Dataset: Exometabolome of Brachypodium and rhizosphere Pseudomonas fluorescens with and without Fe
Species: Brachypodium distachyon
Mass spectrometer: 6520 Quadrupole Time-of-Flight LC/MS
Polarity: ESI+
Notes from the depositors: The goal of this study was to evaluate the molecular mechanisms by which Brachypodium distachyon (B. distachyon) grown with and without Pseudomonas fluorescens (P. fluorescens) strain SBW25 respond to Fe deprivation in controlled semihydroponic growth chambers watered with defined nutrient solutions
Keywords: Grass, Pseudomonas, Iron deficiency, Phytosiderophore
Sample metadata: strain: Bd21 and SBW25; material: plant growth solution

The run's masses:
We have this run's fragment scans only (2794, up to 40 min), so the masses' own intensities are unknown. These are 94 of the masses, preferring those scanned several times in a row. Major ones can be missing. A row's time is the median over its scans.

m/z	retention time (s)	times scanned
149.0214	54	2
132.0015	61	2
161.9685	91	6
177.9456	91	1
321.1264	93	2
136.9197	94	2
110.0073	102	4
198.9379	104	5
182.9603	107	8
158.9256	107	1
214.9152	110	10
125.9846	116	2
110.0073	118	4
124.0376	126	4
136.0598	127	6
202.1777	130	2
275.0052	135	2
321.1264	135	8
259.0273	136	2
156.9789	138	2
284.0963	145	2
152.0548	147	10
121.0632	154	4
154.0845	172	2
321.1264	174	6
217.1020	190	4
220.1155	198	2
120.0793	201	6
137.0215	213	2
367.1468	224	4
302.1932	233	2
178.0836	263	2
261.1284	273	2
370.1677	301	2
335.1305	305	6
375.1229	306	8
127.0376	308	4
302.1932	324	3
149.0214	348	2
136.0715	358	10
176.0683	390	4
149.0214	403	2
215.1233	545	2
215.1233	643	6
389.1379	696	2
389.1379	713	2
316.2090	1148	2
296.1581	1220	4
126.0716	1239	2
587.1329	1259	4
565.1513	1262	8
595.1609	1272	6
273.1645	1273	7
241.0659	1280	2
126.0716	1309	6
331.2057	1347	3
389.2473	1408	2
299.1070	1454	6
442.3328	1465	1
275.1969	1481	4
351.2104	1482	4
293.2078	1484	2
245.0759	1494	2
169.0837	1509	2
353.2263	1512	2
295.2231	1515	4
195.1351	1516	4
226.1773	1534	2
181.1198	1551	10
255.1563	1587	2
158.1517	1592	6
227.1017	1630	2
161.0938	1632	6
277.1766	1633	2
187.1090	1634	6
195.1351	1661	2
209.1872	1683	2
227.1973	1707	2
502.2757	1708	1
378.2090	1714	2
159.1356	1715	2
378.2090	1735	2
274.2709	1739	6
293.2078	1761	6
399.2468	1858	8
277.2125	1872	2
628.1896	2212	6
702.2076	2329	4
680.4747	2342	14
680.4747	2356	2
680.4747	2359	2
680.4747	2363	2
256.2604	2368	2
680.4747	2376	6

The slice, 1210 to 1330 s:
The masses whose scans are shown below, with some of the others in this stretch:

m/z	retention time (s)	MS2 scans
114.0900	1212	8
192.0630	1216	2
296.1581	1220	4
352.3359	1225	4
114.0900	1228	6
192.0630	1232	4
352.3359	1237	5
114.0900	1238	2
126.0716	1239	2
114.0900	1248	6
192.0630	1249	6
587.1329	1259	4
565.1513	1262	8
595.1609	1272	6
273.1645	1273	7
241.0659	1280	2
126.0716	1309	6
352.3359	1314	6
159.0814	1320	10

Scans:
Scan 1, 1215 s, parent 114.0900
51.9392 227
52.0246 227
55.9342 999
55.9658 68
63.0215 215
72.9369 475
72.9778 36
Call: The ion is C6H12NO+. A better scan would help confirm this. Some main peaks are unassigned, so the spectrum may be mixed.

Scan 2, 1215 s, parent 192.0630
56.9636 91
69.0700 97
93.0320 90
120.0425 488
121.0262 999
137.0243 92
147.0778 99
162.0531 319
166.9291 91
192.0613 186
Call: Best ion formula, uncertain: C10H10NO3+. A better scan would help confirm this. Some main peaks are unassigned, so the spectrum may be mixed.

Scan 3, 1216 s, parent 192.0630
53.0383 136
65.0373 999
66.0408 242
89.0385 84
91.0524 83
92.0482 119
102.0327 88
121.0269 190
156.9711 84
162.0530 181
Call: C10H10NO3+; most likely C10H9NO3 as [M+H]+. No structure assigned. A better scan would help confirm this. (p = 0.78).
Assigned peaks: m/z 53.0383 C4H5+ | m/z 65.0373 C5H5+ | m/z 89.0385 C7H5+ | m/z 91.0524 C7H7+ | m/z 92.0482 C6H6N+ | m/z 102.0327 C7H4N+ loss of C3H6O3 | m/z 121.0269 C7H5O2+ loss of C3H5NO | m/z 162.0530 C9H8NO2+ loss of CH2O

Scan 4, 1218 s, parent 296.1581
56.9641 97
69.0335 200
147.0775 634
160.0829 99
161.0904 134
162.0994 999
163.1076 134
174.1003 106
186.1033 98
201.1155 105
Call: C14H22N3O4+; most likely C14H21N3O4 as [M+H]+. No structure assigned. A better scan would help confirm this. (p = 0.74).
Assigned peaks: m/z 69.0335 C4H5O+ | m/z 147.0775 C8H9N3+• | m/z 161.0904 C6H13N2O3+ | m/z 174.1003 C10H12N3+
Structure candidates for C14H21N3O4 [M+H]+, most likely first: Cc1cc2nc(N)n(CC(O)C(O)C(O)CO)c2cc1C (in silico) 17% | something else 83%

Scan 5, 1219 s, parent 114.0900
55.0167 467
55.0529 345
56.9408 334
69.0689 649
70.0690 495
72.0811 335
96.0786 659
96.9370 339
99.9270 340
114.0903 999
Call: C6H12NO+; most likely C6H11NO as [M+H]+. No structure assigned.

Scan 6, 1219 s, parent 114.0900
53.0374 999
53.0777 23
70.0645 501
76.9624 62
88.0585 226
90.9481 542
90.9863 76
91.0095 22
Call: C6H12NO+; most likely C6H11NO as [M+H]+. No structure assigned. (p = 0.84).
Assigned peaks: m/z 53.0374 C4H5+ loss of C2H7NO | m/z 70.0645 C4H8N+ loss of C2H4O
Structure candidates for C6H11NO [M+H]+, most likely first: 1-(buta-1,3-dien-2-ylamino)ethanol, C=CC(=C)NC(C)O 5% | 2,4,5-trimethyl-2,5-dihydro-1,3-oxazole, CC1=NC(C)OC1C 5% | something else 90%

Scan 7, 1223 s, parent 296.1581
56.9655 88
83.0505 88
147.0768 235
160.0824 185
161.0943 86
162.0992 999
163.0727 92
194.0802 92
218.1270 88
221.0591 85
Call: C14H22N3O4+; most likely C14H21N3O4 as [M+H]+. No structure assigned. A better scan would help confirm this. (p = 0.72).
Assigned peaks: m/z 161.0943 C11H13O+ | m/z 194.0802 C10H12NO3+ | m/z 218.1270 C12H16N3O+ loss of C2H6O3
Structure candidates for C14H21N3O4 [M+H]+, most likely first: Cc1cc2nc(N)n(CC(O)C(O)C(O)CO)c2cc1C (in silico) 16% | something else 84%

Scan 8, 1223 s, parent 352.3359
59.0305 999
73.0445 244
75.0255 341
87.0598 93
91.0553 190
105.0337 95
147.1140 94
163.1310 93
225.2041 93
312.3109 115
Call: Unassigned.

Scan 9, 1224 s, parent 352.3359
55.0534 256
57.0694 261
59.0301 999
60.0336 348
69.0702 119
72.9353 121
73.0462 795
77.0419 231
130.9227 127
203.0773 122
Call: Small ions: 69.0702 C5H9+, 57.0694 C4H9+, 55.0534 C4H7+.

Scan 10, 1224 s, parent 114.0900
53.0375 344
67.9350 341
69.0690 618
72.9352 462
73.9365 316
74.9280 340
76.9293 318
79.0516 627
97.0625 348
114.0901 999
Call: The ion is C6H12NO+.

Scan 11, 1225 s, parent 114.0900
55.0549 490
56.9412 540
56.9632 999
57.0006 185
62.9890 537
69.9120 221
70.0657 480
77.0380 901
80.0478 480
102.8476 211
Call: Best ion formula, uncertain: C6H12NO+. A better scan would help confirm this. Some main peaks are unassigned, so the spectrum may be mixed.

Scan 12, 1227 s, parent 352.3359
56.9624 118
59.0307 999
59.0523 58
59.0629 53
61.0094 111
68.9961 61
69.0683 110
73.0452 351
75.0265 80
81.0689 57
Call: Small ions: 81.0689 C6H9+, 69.0683 C5H9+.

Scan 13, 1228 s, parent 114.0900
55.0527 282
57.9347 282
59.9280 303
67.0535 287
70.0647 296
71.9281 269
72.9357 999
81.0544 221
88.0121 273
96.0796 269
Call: C6H12NO+; most likely C6H11NO as [M+H]+. No structure assigned. Some main peaks are unassigned, so the spectrum may be mixed.

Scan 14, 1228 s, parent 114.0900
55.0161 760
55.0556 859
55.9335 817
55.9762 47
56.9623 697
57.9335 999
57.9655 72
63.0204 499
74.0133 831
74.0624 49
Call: Best ion formula, uncertain: C6H12NO+. Some main peaks are unassigned, so the spectrum may be mixed.

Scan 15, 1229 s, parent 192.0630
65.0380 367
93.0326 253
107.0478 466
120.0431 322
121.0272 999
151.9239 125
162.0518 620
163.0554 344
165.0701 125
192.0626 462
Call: Best ion formula, uncertain: C10H10NO3+. (p = 0.59).
Assigned peaks: m/z 65.0380 C5H5+ | m/z 93.0326 C6H5O+ loss of C4H5NO2 | m/z 107.0478 C7H7O+ loss of C3H3NO2 | m/z 120.0431 C7H6NO+ loss of C3H4O2 | m/z 121.0272 C7H5O2+ loss of C3H5NO | m/z 192.0626 C10H10NO3+ (precursor)

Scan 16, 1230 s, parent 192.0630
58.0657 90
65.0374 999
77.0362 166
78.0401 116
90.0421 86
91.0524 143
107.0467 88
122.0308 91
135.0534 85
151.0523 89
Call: Best ion formula, uncertain: C10H10NO3+. A better scan would help confirm this. (p = 0.81).
Assigned peaks: m/z 65.0374 C5H5+ | m/z 91.0524 C7H7+

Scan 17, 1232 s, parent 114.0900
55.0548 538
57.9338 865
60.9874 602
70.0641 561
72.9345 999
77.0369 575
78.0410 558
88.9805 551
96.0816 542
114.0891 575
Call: C6H12NO+; most likely C6H11NO as [M+H]+. No structure assigned. Some main peaks are unassigned, so the spectrum may be mixed.

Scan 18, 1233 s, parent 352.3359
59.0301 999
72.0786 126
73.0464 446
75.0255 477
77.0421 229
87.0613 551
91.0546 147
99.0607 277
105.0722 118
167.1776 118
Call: No confident match or formula.

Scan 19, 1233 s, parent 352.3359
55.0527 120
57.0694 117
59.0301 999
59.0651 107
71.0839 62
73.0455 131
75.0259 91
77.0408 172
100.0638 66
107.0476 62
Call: Small ions: 71.0839 C5H11+, 57.0694 C4H9+, 55.0527 C4H7+.

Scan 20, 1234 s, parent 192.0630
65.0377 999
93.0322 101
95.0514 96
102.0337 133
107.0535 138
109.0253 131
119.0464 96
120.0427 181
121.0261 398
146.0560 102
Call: C10H10NO3+; most likely C10H9NO3 as [M+H]+. No structure assigned. (p = 0.80).
Assigned peaks: m/z 65.0377 C5H5+ | m/z 93.0322 C6H5O+ loss of C4H5NO2 | m/z 102.0337 C7H4N+ loss of C3H6O3 | m/z 120.0427 C7H6NO+ loss of C3H4O2

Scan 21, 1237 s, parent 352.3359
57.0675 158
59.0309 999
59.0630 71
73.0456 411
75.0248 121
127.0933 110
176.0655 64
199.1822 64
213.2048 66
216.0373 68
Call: Unknown.

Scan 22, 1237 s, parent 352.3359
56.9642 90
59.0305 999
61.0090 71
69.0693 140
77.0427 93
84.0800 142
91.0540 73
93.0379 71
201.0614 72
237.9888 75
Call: Small ions: 91.0540 C7H7+, 84.0800 C5H10N+, 69.0693 C5H9+.

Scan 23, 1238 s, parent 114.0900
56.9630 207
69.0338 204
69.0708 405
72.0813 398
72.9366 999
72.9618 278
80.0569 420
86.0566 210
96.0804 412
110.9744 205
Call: C6H12NO+; most likely C6H11NO as [M+H]+. No structure assigned. Some main peaks are unassigned, so the spectrum may be mixed.

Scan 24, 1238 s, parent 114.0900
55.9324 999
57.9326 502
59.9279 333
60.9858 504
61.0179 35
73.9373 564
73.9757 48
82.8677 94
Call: Likely inorganic or metal-containing ion. (p = 0.80)

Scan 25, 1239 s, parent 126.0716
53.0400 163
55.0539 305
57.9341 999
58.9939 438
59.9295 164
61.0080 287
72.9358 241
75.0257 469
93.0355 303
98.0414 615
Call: Likely inorganic or metal-containing ion. A better scan would help confirm this. (p = 0.72)

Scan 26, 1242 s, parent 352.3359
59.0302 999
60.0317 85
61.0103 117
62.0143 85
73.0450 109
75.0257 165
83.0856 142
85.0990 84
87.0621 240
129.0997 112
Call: Small ions: 83.0856 C6H11+.

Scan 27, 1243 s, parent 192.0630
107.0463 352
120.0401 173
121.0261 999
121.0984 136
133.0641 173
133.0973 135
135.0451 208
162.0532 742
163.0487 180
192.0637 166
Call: Best ion formula, uncertain: C10H10NO3+. A better scan would help confirm this. Some main peaks are unassigned, so the spectrum may be mixed.

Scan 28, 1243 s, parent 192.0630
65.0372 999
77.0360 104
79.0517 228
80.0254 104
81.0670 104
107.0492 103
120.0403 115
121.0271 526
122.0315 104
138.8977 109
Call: Best ion formula, uncertain: C10H10NO3+. A better scan would help confirm this. (p = 0.72).
Assigned peaks: m/z 65.0372 C5H5+ | m/z 80.0254 C5H4O+• | m/z 107.0492 C7H7O+ loss of C3H3NO2 | m/z 121.0271 C7H5O2+ loss of C3H5NO

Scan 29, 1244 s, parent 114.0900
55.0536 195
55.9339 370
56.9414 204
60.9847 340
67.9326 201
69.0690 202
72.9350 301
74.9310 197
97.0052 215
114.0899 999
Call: The ion is C6H12NO+. A better scan would help confirm this. Some main peaks are unassigned, so the spectrum may be mixed.

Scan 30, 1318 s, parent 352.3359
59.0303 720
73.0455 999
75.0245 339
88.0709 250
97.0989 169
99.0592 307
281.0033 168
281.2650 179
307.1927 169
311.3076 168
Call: No confident match or formula.

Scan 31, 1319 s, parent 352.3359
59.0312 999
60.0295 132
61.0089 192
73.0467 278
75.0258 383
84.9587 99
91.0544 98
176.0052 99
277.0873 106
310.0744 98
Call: Small ions: 91.0544 C7H7+.

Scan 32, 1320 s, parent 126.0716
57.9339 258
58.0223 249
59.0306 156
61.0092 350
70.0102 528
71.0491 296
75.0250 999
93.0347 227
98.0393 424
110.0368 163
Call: Likely inorganic or metal-containing ion. A better scan would help confirm this. (p = 0.52)

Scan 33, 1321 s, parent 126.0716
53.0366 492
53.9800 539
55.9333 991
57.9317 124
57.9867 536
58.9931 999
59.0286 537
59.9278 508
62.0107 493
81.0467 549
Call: Likely inorganic or metal-containing ion. A better scan would help confirm this. (p = 0.65)

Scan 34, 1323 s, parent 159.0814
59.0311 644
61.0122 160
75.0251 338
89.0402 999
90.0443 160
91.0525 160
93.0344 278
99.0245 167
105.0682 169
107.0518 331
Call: Unassigned.

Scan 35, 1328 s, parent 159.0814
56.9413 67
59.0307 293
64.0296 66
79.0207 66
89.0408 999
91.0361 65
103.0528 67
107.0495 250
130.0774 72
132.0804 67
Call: Unassigned.

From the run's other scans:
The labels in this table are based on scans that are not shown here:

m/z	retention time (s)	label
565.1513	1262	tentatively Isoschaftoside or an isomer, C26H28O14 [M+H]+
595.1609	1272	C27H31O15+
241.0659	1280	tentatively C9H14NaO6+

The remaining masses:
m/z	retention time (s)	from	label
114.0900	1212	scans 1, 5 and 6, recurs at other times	probably C6H11NO [M+H]+ (perhaps background, or a peak's tail)
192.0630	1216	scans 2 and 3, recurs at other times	probably C10H9NO3 [M+H]+ (perhaps background, or a peak's tail)
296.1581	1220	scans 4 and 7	probably C14H21N3O4 [M+H]+
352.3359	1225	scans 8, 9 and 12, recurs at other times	unlabelled (perhaps background, or a peak's tail)
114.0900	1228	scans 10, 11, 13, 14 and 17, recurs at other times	probably C6H11NO [M+H]+ (the spectrum may be mixed) (perhaps background, or a peak's tail)
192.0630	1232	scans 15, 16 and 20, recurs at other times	probably C10H9NO3 [M+H]+ (perhaps background, or a peak's tail)
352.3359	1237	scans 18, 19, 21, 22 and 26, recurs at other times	unlabelled (perhaps background, or a peak's tail)
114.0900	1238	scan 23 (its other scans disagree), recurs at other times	probably C6H11NO [M+H]+ (the spectrum may be mixed) (perhaps background, or a peak's tail)
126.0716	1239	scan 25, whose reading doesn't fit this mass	unlabelled
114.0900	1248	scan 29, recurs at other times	probably C6H12NO+ (the spectrum may be mixed) (perhaps background, or a peak's tail)
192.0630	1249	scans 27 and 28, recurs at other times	tentatively C10H10NO3+ (the spectrum may be mixed) (perhaps background, or a peak's tail)
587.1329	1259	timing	probably [M+Na]+ of the molecule that gives 565.1513 (tentatively Isoschaftoside or an isomer)
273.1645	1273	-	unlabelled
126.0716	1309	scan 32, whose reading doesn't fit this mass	unlabelled
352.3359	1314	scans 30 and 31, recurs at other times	unlabelled (perhaps background, or a peak's tail)
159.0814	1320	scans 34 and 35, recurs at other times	unlabelled (perhaps background, or a peak's tail)

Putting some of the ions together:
- At 1262 s, 2 masses probably come from one molecule, tentatively Isoschaftoside or an isomer (C26H28O14): 565.1513 [M+H]+ and 587.1329 [M+Na]+.